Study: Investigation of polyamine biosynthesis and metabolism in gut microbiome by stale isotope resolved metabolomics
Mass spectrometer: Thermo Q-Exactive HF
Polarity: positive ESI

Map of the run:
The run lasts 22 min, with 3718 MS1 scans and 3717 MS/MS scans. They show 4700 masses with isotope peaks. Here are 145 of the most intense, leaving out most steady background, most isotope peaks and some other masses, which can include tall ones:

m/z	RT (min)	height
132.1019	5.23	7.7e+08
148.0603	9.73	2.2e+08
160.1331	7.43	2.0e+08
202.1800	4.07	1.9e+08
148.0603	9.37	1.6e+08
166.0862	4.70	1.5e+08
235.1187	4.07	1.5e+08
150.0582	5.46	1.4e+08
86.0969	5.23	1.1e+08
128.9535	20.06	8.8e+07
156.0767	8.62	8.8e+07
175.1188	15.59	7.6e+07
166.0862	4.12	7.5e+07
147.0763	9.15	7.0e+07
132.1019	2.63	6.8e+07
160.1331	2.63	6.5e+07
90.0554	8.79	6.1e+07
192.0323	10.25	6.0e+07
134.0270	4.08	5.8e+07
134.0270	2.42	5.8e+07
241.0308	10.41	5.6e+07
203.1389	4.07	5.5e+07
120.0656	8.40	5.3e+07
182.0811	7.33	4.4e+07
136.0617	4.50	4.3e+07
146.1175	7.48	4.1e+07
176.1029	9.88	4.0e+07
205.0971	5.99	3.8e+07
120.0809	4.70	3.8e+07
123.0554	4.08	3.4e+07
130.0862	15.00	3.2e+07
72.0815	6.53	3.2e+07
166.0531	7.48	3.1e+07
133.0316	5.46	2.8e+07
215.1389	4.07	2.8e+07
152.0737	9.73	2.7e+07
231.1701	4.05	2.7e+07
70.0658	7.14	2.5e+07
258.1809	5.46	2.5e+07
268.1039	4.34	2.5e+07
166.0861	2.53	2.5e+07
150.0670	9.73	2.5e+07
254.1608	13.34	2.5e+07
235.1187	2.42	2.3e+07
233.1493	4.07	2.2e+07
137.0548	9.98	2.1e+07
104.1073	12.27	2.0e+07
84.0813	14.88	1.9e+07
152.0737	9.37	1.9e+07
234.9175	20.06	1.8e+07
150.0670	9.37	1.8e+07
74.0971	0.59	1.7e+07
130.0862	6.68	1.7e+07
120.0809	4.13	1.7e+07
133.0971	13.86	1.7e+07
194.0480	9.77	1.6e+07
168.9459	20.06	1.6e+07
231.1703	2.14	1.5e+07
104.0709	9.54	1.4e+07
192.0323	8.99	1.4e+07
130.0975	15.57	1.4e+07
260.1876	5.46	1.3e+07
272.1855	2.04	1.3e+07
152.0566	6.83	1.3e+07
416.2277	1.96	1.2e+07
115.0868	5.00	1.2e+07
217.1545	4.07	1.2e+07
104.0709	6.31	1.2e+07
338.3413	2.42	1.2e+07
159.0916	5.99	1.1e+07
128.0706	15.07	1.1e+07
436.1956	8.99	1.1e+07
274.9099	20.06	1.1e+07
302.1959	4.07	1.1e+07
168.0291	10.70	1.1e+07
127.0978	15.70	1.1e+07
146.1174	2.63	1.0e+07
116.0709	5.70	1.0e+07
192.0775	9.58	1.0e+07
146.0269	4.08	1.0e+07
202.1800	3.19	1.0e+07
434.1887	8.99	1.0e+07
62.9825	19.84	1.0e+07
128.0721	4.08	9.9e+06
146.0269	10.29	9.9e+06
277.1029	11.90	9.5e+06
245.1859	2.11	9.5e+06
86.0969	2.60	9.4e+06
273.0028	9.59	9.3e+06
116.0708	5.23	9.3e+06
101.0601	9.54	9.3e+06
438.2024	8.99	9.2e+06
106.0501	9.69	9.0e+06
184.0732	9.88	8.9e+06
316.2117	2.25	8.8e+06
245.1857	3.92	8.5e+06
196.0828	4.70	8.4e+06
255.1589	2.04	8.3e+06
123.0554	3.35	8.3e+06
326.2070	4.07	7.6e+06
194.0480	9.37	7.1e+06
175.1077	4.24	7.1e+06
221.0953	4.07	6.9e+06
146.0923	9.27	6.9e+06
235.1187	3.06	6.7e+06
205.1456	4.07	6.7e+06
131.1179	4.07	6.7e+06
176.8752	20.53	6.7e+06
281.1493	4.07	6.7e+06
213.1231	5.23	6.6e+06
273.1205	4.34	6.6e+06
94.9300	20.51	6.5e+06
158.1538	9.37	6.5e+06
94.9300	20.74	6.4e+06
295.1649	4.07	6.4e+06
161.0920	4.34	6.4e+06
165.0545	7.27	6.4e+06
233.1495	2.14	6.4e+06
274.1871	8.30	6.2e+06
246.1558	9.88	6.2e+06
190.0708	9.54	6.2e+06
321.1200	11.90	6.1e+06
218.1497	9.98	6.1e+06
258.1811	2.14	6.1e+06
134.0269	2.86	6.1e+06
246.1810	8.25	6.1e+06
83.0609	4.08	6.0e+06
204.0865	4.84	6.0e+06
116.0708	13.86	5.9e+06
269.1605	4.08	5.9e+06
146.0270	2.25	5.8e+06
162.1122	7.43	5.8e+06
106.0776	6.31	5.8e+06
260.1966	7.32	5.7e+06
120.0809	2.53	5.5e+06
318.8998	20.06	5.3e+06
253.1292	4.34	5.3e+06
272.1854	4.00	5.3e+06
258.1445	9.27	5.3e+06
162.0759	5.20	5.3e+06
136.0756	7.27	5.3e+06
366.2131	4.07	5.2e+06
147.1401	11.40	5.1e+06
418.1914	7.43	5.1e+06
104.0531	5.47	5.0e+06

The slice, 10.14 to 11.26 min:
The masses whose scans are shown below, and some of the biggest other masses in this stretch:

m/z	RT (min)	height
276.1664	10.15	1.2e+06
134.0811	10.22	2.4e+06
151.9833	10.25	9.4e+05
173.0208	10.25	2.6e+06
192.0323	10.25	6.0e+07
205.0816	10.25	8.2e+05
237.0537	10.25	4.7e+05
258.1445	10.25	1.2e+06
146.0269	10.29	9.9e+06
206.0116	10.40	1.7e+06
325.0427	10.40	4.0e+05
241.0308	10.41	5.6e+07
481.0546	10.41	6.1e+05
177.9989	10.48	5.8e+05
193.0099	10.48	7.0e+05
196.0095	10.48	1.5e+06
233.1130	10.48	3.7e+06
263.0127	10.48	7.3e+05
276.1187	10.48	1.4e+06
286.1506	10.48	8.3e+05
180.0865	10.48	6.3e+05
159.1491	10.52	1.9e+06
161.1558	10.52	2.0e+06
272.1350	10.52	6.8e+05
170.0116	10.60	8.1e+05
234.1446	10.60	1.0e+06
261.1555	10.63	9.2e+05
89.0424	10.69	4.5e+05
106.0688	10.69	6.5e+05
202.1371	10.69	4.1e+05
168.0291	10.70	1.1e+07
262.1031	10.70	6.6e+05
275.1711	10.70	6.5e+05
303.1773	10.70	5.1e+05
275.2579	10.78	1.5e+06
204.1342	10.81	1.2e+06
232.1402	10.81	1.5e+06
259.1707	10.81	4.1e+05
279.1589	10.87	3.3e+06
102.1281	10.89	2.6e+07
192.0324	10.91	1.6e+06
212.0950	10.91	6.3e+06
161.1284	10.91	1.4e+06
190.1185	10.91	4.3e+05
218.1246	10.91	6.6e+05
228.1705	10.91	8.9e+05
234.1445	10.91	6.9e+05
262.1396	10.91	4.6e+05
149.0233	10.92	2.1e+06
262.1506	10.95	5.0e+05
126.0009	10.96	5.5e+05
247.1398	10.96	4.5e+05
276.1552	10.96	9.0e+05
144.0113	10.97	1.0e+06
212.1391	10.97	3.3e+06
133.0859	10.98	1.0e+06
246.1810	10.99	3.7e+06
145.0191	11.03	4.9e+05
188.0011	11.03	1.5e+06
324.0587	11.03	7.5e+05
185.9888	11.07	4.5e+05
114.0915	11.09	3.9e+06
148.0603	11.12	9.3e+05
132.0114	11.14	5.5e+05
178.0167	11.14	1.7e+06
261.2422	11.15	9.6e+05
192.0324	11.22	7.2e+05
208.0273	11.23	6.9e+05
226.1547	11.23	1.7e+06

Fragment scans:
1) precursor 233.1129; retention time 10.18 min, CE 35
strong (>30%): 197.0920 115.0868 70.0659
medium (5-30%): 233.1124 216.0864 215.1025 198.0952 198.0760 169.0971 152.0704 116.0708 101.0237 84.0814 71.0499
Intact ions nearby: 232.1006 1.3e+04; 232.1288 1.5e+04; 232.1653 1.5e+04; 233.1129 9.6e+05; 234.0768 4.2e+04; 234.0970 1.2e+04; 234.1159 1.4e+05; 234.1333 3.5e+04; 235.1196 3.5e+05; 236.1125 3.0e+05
Likely N2-Succinyl-ornithine, NCCCC(NC(=O)CCC(=O)O)C(=O)O (C9H16N2O5, [M+H]+). Likely class: Carboxylic acids and derivatives.
Assigned peaks:
  70.0659: C4H8N+
  71.0499: C4H7O+
  84.0814: C5H10N+
  101.0237: C4H5O3+ from *C(=O)CCC(=O)O
  115.0868: C5H11N2O+
  116.0708: C5H10NO2+ from *C(CCCN)C(=O)O
  152.0704: C8H10NO2+
  169.0971: C8H13N2O2+ loss of CH2O2 + H2O
  197.0920: C9H13N2O3+ loss of 2 H2O
  198.0760: C9H12NO4+ loss of H2O + NH3
  215.1025: C9H15N2O4+ loss of H2O
  216.0864: C9H14NO5+ loss of NH3
  233.1124: C9H17N2O5+ (precursor)
Possible structures for C9H16N2O5 [M+H]+ (probability):
  N2-Succinyl-ornithine, NCCCC(NC(=O)CCC(=O)O)C(=O)O, p=0.73
  not listed, p=0.27

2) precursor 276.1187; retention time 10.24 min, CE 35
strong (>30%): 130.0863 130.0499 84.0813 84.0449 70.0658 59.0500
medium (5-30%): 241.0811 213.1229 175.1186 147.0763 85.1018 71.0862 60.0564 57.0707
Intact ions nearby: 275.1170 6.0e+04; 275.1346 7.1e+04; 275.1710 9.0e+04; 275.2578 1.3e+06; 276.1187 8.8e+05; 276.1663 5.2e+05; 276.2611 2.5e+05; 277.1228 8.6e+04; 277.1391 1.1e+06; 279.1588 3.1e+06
Ion formula C10H18N3O6+; adduct and structure open.
Assigned peaks:
  57.0707: C4H9+
  59.0500: C3H7O+
  70.0658: C4H8N+
  71.0862: C5H11+
  84.0449: C4H6NO+
  84.0813: C5H10N+
  85.1018: C6H13+
  130.0499: C5H8NO3+
  130.0863: C6H12NO2+
  147.0763: C5H11N2O3+

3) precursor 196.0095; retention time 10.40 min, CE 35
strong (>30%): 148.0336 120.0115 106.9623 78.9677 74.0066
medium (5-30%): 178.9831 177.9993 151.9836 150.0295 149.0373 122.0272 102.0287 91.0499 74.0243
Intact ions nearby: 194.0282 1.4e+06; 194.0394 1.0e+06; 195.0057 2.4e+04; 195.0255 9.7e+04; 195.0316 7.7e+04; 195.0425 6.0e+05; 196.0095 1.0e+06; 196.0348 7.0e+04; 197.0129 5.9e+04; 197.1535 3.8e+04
C5H10NO3S2+; most likely C5H9NO3S2 as [M+H]+. No structure assigned.
Assigned peaks:
  74.0066: C2H4NS+
  74.0243: C2H4NO2+
  78.9677: CH3S2+
  106.9623: C2H3OS2+ loss of C3H7NO2
  120.0115: C3H6NO2S+ loss of C2H4OS
  122.0272: C3H8NO2S+ loss of C2H2OS
  151.9836: C3H6NO2S2+ loss of C2H4O
  177.9993: C5H8NO2S2+ loss of H2O
  178.9831: C5H7O3S2+ loss of NH3
Possible structures for C5H9NO3S2 [M+H]+ (probability):
  NC(CSSCC=O)C(=O)O (in silico), p=0.17
  3-(acetyldisulfanyl)-2-aminopropanoic acid, CC(=O)SSCC(N)C(=O)O, p=0.03
  not listed, p=0.80

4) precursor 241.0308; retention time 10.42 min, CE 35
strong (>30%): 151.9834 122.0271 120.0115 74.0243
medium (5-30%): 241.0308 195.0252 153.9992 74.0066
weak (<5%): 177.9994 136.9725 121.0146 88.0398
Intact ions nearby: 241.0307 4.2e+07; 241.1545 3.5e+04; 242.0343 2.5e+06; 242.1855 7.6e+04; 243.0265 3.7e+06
[M+H]+, C6H12N2O4S2, NC(CSSCC(N)C(=O)O)C(=O)O, Cystine [level 2].
Assigned peaks:
  74.0066: C2H4NS+
  74.0243: C2H4NO2+
  88.0398: C3H6NO2+
  120.0115: C3H6NO2S+
  122.0271: C3H8NO2S+
  136.9725: C3H5O2S2+
  151.9834: C3H6NO2S2+ loss of C3H7NO2
  153.9992: C3H8NO2S2+ loss of C3H5NO2
  177.9994: C5H8NO2S2+ loss of CH5NO2
  241.0308: C6H13N2O4S2+ (precursor)

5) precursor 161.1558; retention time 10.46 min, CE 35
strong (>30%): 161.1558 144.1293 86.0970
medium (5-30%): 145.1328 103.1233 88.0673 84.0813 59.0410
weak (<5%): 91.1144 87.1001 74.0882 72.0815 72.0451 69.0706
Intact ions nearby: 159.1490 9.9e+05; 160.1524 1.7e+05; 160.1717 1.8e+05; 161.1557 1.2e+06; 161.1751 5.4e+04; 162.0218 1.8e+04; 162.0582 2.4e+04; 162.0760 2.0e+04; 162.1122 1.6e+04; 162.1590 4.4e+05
C8H18N2O, seen as [M+H]+; assigned to C3:0 Cadaverine, CCC(=O)NCCCCCN. What was isolated is the M+2 isotope of that ion.

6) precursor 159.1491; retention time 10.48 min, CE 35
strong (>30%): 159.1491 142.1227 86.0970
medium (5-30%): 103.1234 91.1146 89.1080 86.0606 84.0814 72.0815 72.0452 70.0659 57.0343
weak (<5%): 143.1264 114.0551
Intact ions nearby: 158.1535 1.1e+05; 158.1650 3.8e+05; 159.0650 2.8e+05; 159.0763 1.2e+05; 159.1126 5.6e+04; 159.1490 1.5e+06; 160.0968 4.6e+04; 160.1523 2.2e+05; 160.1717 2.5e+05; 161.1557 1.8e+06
C8H18N2O, seen as [M+H]+; assigned to C3:0 Cadaverine, CCC(=O)NCCCCCN. Likely class: Carboxylic acids and derivatives.
Assigned peaks:
  57.0343: C3H5O+
  70.0659: C4H8N+ loss of C4H11NO
  72.0452: C3H6NO+ loss of C5H13N
  72.0815: C4H10N+ from *CCCCN
  84.0814: C5H10N+ loss of C3H9NO
  86.0606: C4H8NO+ from *CNC(=O)CC
  86.0970: C5H12N+ from *CCCCCN
  89.1080: C4H13N2+ loss of C4H6O
  103.1234: C5H15N2+ from *NCCCCCN
  142.1227: C8H16NO+ loss of NH3
  159.1491: C8H19N2O+ (precursor)
Possible structures for C8H18N2O [M+H]+ (probability):
  C3:0 Cadaverine, CCC(=O)NCCCCCN, p=0.94
  not listed, p=0.06

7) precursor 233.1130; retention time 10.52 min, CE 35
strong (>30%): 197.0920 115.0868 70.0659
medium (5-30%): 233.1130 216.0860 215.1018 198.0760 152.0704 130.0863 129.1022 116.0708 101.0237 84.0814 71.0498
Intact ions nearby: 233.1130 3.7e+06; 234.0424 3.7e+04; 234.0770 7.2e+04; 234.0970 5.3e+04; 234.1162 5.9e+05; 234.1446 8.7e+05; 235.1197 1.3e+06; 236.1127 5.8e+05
Likely N2-Succinyl-ornithine, NCCCC(NC(=O)CCC(=O)O)C(=O)O (C9H16N2O5, [M+H]+).
Assigned peaks:
  70.0659: C4H8N+
  71.0498: C4H7O+
  84.0814: C5H10N+
  101.0237: C4H5O3+ from *C(=O)CCC(=O)O
  115.0868: C5H11N2O+
  116.0708: C5H10NO2+ from *C(CCCN)C(=O)O
  129.1022: C6H13N2O+
  130.0863: C6H12NO2+
  152.0704: C8H10NO2+
  197.0920: C9H13N2O3+ loss of 2 H2O
  198.0760: C9H12NO4+ loss of H2O + NH3
  233.1130: C9H17N2O5+ (precursor)
Possible structures for C9H16N2O5 [M+H]+ (probability):
  N2-Succinyl-ornithine, NCCCC(NC(=O)CCC(=O)O)C(=O)O, p=0.72
  not listed, p=0.28

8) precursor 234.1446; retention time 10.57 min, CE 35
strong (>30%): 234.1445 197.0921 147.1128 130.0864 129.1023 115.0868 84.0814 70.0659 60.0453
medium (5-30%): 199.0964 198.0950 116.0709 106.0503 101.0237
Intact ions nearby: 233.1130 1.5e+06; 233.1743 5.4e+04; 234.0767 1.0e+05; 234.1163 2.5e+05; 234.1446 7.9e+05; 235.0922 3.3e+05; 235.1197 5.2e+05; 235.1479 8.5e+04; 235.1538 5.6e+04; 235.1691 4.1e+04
C9H20N3O4+; most likely C9H19N3O4 as [M+H]+. No structure assigned. Likely class: Carboxylic acids and derivatives.
Assigned peaks:
  60.0453: C2H6NO+
  70.0659: C4H8N+
  84.0814: C5H10N+
  101.0237: C4H5O3+
  106.0503: C3H8NO3+
  115.0868: C5H11N2O+
  116.0709: C5H10NO2+
  129.1023: C6H13N2O+
  130.0864: C6H12NO2+
  147.1128: C6H15N2O2+ loss of C3H5NO2
  234.1445: C9H20N3O4+ (precursor)
Possible structures for C9H19N3O4 [M+H]+ (probability):
  Seryl-lysine, NCCCCC(NC(=O)C(N)CO)C(=O)O, p=0.21
  not listed, p=0.79

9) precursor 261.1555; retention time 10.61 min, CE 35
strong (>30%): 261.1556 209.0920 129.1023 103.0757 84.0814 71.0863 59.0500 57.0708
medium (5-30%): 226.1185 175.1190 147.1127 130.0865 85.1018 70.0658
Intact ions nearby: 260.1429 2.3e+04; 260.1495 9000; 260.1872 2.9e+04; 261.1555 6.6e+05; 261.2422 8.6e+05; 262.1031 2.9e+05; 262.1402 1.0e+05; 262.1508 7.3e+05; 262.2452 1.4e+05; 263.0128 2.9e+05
Best ion formula, uncertain: C10H21N4O4+. The spectrum may be mixed.
Assigned peaks:
  57.0708: C4H9+
  59.0500: C3H7O+
  70.0658: C4H8N+
  71.0863: C5H11+
  84.0814: C5H10N+
  85.1018: C6H13+
  103.0757: C5H11O2+
  129.1023: C6H13N2O+
  130.0865: C6H12NO2+
  147.1127: C6H15N2O2+
  175.1190: C6H15N4O2+ loss of C4H6O2
  226.1185: C10H16N3O3+ loss of H2O + NH3
  261.1556: C10H21N4O4+ (precursor)
Possible structures for C10H20N4O4 [M+H]+ (probability):
  glycylglycyllysine, NCCCCC(NC(=O)CNC(=O)CN)C(=O)O, p=0.15
  Asparaginyl-Lysine, NCCCCC(NC(=O)C(N)CC(N)=O)C(=O)O, p=0.09
  not listed, p=0.76

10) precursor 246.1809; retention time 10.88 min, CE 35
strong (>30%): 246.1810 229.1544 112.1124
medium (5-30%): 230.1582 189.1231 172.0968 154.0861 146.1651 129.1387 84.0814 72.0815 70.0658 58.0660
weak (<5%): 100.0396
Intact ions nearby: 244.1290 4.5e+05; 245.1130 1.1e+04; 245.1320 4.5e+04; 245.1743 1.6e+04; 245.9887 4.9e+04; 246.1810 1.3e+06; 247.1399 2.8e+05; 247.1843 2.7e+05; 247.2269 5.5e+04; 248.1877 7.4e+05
Likely N8-succinylspermidine, NCCCNCCCCNC(=O)CCC(=O)O (C11H23N3O3, [M+H]+). Likely class: Carboxylic acids and derivatives.
Assigned peaks:
  58.0660: C3H8N+
  70.0658: C4H8N+
  72.0815: C4H10N+
  84.0814: C5H10N+
  100.0396: C4H6NO2+
  112.1124: C7H14N+
  129.1387: C7H17N2+ from *CCCCNCCCN
  146.1651: C7H20N3+ from *NCCCCNCCCN
  154.0861: C8H12NO2+
  172.0968: C8H14NO3+ from *CCCCNC(=O)CCC(=O)O
  189.1231: C8H17N2O3+ from *NCCCCNC(=O)CCC(=O)O
  229.1544: C11H21N2O3+ loss of NH3
  246.1810: C11H24N3O3+ (precursor)
Possible structures for C11H23N3O3 [M+H]+ (probability):
  N8-succinylspermidine, NCCCNCCCCNC(=O)CCC(=O)O, p=0.76
  not listed, p=0.24

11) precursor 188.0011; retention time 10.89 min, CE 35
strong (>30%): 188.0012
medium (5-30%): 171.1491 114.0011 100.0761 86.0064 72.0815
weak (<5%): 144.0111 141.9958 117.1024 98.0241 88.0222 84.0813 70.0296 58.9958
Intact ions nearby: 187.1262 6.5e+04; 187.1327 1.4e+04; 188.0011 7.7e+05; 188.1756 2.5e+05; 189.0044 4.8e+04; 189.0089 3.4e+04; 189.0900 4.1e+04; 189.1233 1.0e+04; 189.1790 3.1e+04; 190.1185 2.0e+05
Best ion formula, uncertain: C6H6NO4S+. This scan alone may not settle the call.

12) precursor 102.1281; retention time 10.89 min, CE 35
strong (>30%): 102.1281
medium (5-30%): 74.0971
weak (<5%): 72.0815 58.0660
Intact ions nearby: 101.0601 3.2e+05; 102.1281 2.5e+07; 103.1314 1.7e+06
Likely Triethylamine, CCN(CC)CC (C6H15N, [M+H]+). Likely class: Organonitrogen compounds.
Assigned peaks:
  58.0660: C3H8N+ loss of C3H8
  72.0815: C4H10N+ loss of C2H6
  74.0971: C4H12N+ loss of C2H4
  102.1281: C6H16N+ (precursor)
Possible structures for C6H15N [M+H]+ (probability):
  Triethylamine, CCN(CC)CC, p=0.77
  not listed, p=0.23

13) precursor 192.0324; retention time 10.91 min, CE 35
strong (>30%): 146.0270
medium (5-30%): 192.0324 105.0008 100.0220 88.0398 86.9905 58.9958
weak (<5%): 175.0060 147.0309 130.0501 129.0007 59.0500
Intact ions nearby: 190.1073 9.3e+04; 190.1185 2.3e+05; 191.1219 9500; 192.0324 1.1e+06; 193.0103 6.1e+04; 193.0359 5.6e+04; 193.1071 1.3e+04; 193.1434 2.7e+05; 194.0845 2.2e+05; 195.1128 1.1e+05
[M+H]+ of C6H9NO4S; best candidate, uncertain: 2-methyl-1,3-thiazolidine-2,4-dicarboxylic acid, CC1(C(=O)O)NC(C(=O)O)CS1. Likely class: Carboxylic acids and derivatives.
Assigned peaks:
  58.9958: C2H3S+
  59.0500: C3H7O+
  86.9905: C3H3OS+
  88.0398: C3H6NO2+
  100.0220: C4H6NS+ loss of C2H4O4
  105.0008: C3H5O2S+ loss of C3H5NO2
  146.0270: C5H8NO2S+ loss of CH2O2
  192.0324: C6H10NO4S+ (precursor)
Possible structures for C6H9NO4S [M+H]+ (probability):
  2-methyl-1,3-thiazolidine-2,4-dicarboxylic acid, CC1(C(=O)O)NC(C(=O)O)CS1, p=0.50
  2-(carboxymethyl)-1,3-thiazolidine-4-carboxylic acid, O=C(O)CC1NC(C(=O)O)CS1, p=0.08
  2-methyl-1,3-thiazolidine-2,5-dicarboxylic acid, CC1(C(=O)O)NCC(C(=O)O)S1, p=0.05
  thiomorpholine-3,5-dicarboxylic acid, O=C(O)C1CSCC(C(=O)O)N1, p=0.04
  not listed, p=0.33

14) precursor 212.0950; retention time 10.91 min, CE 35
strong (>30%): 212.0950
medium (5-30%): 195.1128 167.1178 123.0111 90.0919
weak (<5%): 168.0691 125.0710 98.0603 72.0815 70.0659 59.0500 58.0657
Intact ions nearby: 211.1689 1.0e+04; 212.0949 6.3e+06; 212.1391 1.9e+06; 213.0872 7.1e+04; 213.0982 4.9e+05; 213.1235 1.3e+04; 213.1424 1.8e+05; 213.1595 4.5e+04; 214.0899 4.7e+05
C7H18NO4S+; most likely C7H17NO4S as [M+H]+. No structure assigned.

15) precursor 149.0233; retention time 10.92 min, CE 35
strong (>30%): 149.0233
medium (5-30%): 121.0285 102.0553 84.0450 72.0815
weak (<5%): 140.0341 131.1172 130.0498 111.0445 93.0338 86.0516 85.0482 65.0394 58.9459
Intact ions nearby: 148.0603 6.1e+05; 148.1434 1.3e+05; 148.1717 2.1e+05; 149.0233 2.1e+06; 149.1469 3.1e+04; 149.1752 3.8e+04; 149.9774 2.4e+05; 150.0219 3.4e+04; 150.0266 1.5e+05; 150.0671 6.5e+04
Ion formula C8H5O3+; adduct and structure open. Possibly formed in the source.

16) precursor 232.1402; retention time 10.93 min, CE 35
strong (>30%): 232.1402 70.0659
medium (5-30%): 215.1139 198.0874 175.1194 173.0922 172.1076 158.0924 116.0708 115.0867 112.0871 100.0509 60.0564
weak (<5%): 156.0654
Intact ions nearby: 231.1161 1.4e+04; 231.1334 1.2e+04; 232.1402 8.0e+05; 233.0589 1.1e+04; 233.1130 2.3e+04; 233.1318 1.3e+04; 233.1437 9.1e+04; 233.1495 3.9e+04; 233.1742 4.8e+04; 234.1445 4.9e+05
[M+H]+ of C8H17N5O3; a weak lead is Gly-Arg, N=C(N)NCCCC(NC(=O)CN)C(=O)O or something close to it. Likely class: Carboxylic acids and derivatives.
Assigned peaks:
  70.0659: C4H8N+
  100.0509: C3H6N3O+
  112.0871: C5H10N3+
  115.0867: C5H11N2O+
  116.0708: C5H10NO2+
  158.0924: C6H12N3O2+ loss of C2H6N2O
  172.1076: C7H14N3O2+ loss of CH4N2O
  173.0922: C7H13N2O3+ loss of CH5N3
  175.1194: C6H15N4O2+ loss of C2H3NO
  215.1139: C8H15N4O3+ loss of NH3
  232.1402: C8H18N5O3+ (precursor)

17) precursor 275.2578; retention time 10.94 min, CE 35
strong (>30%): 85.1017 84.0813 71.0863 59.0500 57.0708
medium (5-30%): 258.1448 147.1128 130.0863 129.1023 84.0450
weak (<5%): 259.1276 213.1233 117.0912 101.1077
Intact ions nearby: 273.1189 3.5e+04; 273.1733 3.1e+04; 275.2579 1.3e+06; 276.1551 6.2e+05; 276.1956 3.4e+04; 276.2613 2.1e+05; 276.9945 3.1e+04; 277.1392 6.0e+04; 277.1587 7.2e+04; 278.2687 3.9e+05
Low-mass fragments fit 85.1017 C6H13+.

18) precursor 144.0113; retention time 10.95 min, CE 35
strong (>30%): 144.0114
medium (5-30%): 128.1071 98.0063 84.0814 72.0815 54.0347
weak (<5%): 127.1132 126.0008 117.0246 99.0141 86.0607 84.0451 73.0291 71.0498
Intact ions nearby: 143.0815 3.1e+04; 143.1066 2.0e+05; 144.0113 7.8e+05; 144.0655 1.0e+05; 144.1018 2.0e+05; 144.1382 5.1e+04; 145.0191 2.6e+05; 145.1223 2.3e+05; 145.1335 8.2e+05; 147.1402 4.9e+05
Appears at about the same time as scan 11, which has this ion among its fragments, so it may be a piece formed before the scan. Going by this scan only: Neutral losses: H2O to 126.0008, CH2O2 to 98.0063. Low-mass fragments fit 84.0451 C4H6NO+.

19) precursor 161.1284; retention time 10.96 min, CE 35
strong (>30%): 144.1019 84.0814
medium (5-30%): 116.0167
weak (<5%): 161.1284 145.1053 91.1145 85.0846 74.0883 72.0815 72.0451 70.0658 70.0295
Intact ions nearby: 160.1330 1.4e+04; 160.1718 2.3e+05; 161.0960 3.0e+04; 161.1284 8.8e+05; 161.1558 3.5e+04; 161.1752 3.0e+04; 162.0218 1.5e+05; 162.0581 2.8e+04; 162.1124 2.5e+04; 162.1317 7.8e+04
Ion formula C7H17N2O2+; adduct and structure open.
Assigned peaks:
  84.0814: C5H10N+ loss of C2H7NO2
  144.1019: C7H14NO2+ loss of NH3
  161.1284: C7H17N2O2+ (precursor)

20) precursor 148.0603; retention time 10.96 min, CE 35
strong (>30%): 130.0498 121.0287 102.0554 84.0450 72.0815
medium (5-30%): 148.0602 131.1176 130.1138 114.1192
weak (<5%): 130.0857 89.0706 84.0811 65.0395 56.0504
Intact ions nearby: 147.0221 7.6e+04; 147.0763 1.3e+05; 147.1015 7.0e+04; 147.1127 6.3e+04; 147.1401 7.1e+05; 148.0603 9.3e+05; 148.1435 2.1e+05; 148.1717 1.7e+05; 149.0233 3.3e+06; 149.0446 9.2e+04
Likely glutamic acid, NC(CCC(=O)O)C(=O)O (C5H9NO4, [M+H]+). Likely class: Carboxylic acids and derivatives.
Assigned peaks:
  84.0450: C4H6NO+ loss of CH2O2 + H2O
  102.0554: C4H8NO2+ loss of CH2O2
  130.0498: C5H8NO3+ loss of H2O
  148.0602: C5H10NO4+ (precursor)
Possible structures for C5H9NO4 [M+H]+ (probability):
  glutamic acid, NC(CCC(=O)O)C(=O)O, p=0.72
  4-amino-4-formyloxybutanoic acid, NC(CCC(=O)O)OC=O, p=0.05
  4,5-dihydroxypyrrolidine-2-carboxylic acid, O=C(O)C1CC(O)C(O)N1, p=0.03
  not listed, p=0.20

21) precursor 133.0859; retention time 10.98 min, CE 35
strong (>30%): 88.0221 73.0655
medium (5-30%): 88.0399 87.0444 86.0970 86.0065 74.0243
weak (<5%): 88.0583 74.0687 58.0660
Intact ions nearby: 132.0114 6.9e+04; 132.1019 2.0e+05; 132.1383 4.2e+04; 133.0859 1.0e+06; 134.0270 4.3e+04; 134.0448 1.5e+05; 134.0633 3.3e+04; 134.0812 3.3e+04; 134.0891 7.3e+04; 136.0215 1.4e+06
Neutral losses: C2H4O2 to 73.0655. Low-mass fragments fit 88.0399 C3H6NO2+, 87.0444 C4H7O2+, 74.0243 C2H4NO2+.

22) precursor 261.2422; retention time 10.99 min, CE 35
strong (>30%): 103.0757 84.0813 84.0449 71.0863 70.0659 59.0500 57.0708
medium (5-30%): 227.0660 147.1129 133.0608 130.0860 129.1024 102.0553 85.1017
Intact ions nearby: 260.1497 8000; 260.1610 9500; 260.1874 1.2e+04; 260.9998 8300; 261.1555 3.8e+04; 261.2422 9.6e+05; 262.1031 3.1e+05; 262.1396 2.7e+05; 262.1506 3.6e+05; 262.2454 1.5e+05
Low-mass fragments fit 103.0757 C5H11O2+, 85.1017 C6H13+.

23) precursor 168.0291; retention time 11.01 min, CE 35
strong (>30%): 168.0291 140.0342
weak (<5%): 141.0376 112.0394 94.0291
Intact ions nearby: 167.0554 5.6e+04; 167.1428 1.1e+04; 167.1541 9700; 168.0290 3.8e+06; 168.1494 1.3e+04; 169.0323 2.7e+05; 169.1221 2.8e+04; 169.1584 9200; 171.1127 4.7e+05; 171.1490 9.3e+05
[M+H]+ of C7H5NO4; best candidate, uncertain: 2,6-Pyridinedicarboxylic acid, O=C(O)c1cccc(C(=O)O)n1. Likely class: Pyridines and derivatives.
Assigned peaks:
  94.0291: C5H4NO+ loss of C2H2O3
  112.0394: C5H6NO2+ loss of C2O2
  140.0342: C6H6NO3+ loss of CO
  168.0291: C7H6NO4+ (precursor)
Possible structures for C7H5NO4 [M+H]+ (probability):
  2,6-Pyridinedicarboxylic acid, O=C(O)c1cccc(C(=O)O)n1, p=0.52
  6-formyl-5-hydroxypyridine-2-carboxylic acid, O=Cc1nc(C(=O)O)ccc1O, p=0.05
  6-formyl-4-oxo-1H-pyridine-2-carboxylic acid, O=Cc1cc(=O)cc(C(=O)O)[nH]1, p=0.03
  not listed, p=0.40

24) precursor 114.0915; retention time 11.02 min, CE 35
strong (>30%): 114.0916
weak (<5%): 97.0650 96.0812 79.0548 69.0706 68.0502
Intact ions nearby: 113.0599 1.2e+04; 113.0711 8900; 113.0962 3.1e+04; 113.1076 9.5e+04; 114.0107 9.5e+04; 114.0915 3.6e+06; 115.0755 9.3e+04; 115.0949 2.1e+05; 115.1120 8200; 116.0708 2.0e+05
Likely Caprolactam, OC1=NCCCCC1 (C6H11NO, [M+H]+).
Assigned peaks:
  68.0502: C4H6N+ loss of C2H6O
  69.0706: C5H9+ loss of CH3NO
  79.0548: C6H7+ loss of H2O + NH3
  96.0812: C6H10N+ loss of H2O
  97.0650: C6H9O+ loss of NH3
  114.0916: C6H12NO+ (precursor)
Possible structures for C6H11NO [M+H]+ (probability):
  Caprolactam, OC1=NCCCCC1, p=0.72
  not listed, p=0.28

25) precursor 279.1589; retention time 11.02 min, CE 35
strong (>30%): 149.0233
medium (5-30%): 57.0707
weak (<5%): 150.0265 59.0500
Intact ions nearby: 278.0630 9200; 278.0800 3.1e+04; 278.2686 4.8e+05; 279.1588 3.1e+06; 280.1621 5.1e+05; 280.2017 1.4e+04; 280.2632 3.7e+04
[M+H]+ of C16H22O4; a weak lead is Dibutyl phthalate, CCCCOC(=O)c1ccccc1C(=O)OCCCC or something close to it.
Assigned peaks:
  57.0707: C4H9+
  149.0233: C8H5O3+

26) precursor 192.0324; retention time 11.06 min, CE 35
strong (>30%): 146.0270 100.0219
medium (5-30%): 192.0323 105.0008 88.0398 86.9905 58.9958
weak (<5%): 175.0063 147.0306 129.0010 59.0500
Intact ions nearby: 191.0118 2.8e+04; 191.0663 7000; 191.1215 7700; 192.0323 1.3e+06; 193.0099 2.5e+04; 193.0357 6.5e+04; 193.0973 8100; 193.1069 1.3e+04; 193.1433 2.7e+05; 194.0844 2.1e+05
[M+H]+ of C6H9NO4S; best candidate, uncertain: 2-methyl-1,3-thiazolidine-2,4-dicarboxylic acid, CC1(C(=O)O)NC(C(=O)O)CS1. Likely class: Carboxylic acids and derivatives.
Assigned peaks:
  58.9958: C2H3S+
  86.9905: C3H3OS+
  88.0398: C3H6NO2+
  100.0219: C4H6NS+ loss of C2H4O4
  105.0008: C3H5O2S+ loss of C3H5NO2
  146.0270: C5H8NO2S+ loss of CH2O2
  192.0323: C6H10NO4S+ (precursor)
Possible structures for C6H9NO4S [M+H]+ (probability):
  2-methyl-1,3-thiazolidine-2,4-dicarboxylic acid, CC1(C(=O)O)NC(C(=O)O)CS1, p=0.50
  2-(carboxymethyl)-1,3-thiazolidine-4-carboxylic acid, O=C(O)CC1NC(C(=O)O)CS1, p=0.08
  2-methyl-1,3-thiazolidine-2,5-dicarboxylic acid, CC1(C(=O)O)NCC(C(=O)O)S1, p=0.05
  thiomorpholine-3,5-dicarboxylic acid, O=C(O)C1CSCC(C(=O)O)N1, p=0.04
  not listed, p=0.33

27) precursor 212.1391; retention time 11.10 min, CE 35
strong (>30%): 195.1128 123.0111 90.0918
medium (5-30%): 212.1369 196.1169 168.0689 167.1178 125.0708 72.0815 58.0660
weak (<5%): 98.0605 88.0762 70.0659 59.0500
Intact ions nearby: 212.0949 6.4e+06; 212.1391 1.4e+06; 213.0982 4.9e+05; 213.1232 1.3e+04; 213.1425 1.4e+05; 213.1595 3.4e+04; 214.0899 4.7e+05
Ion formula C10H18N3O2+; adduct and structure open.
Assigned peaks:
  58.0660: C3H8N+
  59.0500: C3H7O+
  70.0659: C4H8N+
  72.0815: C4H10N+
  90.0918: C4H12NO+
  125.0708: C6H9N2O+ loss of C4H9NO
  167.1178: C9H15N2O+ loss of CH3NO
  195.1128: C10H15N2O2+ loss of NH3
Possible structures (probability):
  NCCCC1NC(=O)C2CCCN2C1=O as [M+H]+, p=0.14
  O=C1C2CCCN2C(=O)C2CCCN12 as [M+NH4]+, p=0.05
  not listed, p=0.81

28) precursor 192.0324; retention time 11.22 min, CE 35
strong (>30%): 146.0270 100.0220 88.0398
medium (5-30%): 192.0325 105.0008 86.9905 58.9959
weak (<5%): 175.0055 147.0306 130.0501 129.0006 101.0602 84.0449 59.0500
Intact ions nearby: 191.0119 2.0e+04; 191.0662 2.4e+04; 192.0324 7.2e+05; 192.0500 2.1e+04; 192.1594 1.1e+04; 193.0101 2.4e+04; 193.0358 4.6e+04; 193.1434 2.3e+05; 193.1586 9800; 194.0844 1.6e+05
[M+H]+ of C6H9NO4S; best candidate, uncertain: 2-methyl-1,3-thiazolidine-2,4-dicarboxylic acid, CC1(C(=O)O)NC(C(=O)O)CS1.
Assigned peaks:
  58.9959: C2H3S+
  59.0500: C3H7O+
  86.9905: C3H3OS+
  88.0398: C3H6NO2+
  100.0220: C4H6NS+ loss of C2H4O4
  105.0008: C3H5O2S+ loss of C3H5NO2
  146.0270: C5H8NO2S+ loss of CH2O2
  192.0325: C6H10NO4S+ (precursor)
Possible structures for C6H9NO4S [M+H]+ (probability):
  2-methyl-1,3-thiazolidine-2,4-dicarboxylic acid, CC1(C(=O)O)NC(C(=O)O)CS1, p=0.50
  2-(carboxymethyl)-1,3-thiazolidine-4-carboxylic acid, O=C(O)CC1NC(C(=O)O)CS1, p=0.08
  2-methyl-1,3-thiazolidine-2,5-dicarboxylic acid, CC1(C(=O)O)NCC(C(=O)O)S1, p=0.05
  thiomorpholine-3,5-dicarboxylic acid, O=C(O)C1CSCC(C(=O)O)N1, p=0.04
  not listed, p=0.33

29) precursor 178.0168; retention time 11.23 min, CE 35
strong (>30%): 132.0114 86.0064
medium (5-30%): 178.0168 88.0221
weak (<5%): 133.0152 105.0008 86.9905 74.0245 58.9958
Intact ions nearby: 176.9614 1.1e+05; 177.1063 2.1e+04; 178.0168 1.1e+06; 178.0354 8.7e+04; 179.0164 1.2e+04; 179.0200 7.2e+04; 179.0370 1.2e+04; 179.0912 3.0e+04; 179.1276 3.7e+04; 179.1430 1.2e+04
Ion formula C5H8NO4S+; adduct and structure open.
Assigned peaks:
  58.9958: C2H3S+
  86.0064: C3H4NS+ loss of C2H4O4
  86.9905: C3H3OS+ loss of C2H5NO3
  88.0221: C3H6NS+ loss of C2H2O4
  105.0008: C3H5O2S+ loss of C2H3NO2
  132.0114: C4H6NO2S+ loss of CH2O2
  178.0168: C5H8NO4S+ (precursor)

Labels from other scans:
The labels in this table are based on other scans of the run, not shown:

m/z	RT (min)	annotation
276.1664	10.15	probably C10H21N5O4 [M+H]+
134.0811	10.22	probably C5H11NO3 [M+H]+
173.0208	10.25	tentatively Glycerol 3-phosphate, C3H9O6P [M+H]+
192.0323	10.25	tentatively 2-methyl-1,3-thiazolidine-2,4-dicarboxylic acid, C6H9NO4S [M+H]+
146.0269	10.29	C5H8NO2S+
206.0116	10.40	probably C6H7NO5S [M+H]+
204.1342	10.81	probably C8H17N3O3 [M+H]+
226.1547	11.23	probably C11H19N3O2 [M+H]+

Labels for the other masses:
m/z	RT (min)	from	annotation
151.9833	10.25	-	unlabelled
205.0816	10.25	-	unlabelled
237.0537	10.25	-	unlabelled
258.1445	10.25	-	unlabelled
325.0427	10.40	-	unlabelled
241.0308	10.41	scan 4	putatively Cystine, C6H12N2O4S2 [M+H]+
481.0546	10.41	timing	probably [2M+H]+ of the molecule that gives 241.0308 (putatively Cystine)
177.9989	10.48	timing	probably [M+H-H2O]+ of the molecule that gives 196.0095 (C5H9NO3S2)
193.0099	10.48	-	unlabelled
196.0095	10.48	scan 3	probably C5H9NO3S2 [M+H]+
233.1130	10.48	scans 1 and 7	likely N2-Succinyl-ornithine, C9H16N2O5 [M+H]+
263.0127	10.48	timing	probably [M+Na]+ of the molecule that gives 241.0308 (putatively Cystine)
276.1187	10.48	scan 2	C10H18N3O6+
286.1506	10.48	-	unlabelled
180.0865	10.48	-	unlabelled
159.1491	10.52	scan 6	C3:0 Cadaverine, C8H18N2O [M+H]+
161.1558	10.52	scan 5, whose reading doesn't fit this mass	unlabelled
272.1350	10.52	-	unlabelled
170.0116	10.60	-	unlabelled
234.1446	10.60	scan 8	probably C9H19N3O4 [M+H]+
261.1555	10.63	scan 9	tentatively C10H21N4O4+ (the spectrum may be mixed)
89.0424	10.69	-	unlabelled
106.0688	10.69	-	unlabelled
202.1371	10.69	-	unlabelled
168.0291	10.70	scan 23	tentatively 2,6-Pyridinedicarboxylic acid, C7H5NO4 [M+H]+
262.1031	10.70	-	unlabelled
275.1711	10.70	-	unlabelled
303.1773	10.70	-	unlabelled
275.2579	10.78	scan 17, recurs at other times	unlabelled (perhaps background, or a peak's tail)
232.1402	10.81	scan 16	tentatively Gly-Arg or an isomer, C8H17N5O3 [M+H]+
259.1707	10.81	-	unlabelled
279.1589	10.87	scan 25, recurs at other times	tentatively Dibutyl phthalate or an isomer, C16H22O4 [M+H]+, usually a lab contaminant (perhaps background, or a peak's tail)
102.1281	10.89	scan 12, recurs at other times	likely Triethylamine, C6H15N [M+H]+, usually a lab contaminant (perhaps background, or a peak's tail)
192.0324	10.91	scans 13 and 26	tentatively 2-methyl-1,3-thiazolidine-2,4-dicarboxylic acid, C6H9NO4S [M+H]+
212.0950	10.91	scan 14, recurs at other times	probably C7H17NO4S [M+H]+ (perhaps background, or a peak's tail)
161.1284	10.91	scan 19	C7H17N2O2+
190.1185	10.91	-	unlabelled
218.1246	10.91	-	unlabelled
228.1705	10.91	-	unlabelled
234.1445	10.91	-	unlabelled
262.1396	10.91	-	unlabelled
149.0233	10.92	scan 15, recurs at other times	probably C8H5O3+ (perhaps background, or a peak's tail)
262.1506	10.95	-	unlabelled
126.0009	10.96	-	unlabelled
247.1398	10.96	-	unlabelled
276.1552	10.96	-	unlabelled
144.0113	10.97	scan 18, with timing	probably an in-source fragment of the molecule that gives 188.0011 (tentatively C6H6NO4S+)
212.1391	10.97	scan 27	C10H18N3O2+
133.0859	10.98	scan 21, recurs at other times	unlabelled (perhaps background, or a peak's tail)
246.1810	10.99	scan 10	likely N8-succinylspermidine, C11H23N3O3 [M+H]+
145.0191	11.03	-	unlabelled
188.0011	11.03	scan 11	tentatively C6H6NO4S+
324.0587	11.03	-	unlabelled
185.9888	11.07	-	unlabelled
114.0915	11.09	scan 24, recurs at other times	likely Caprolactam, C6H11NO [M+H]+, usually a lab contaminant (perhaps background, or a peak's tail)
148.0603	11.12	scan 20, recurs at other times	likely glutamic acid, C5H9NO4 [M+H]+ (perhaps background, or a peak's tail)
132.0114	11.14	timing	probably an in-source fragment of the molecule that gives 178.0167 (C5H8NO4S+)
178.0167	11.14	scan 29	C5H8NO4S+
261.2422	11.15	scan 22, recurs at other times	unlabelled (perhaps background, or a peak's tail)
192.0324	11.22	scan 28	tentatively 2-methyl-1,3-thiazolidine-2,4-dicarboxylic acid, C6H9NO4S [M+H]+
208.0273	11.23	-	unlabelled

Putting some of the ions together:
- At 10.41 min, 3 masses probably come from one molecule, putatively Cystine (C6H12N2O4S2): 241.0308 [M+H]+, 263.0127 [M+Na]+ and 481.0546 [2M+H]+.
- At 10.48 min, 2 masses probably come from one molecule, C5H9NO3S2: 196.0095 [M+H]+ and 177.9989 [M+H-H2O]+.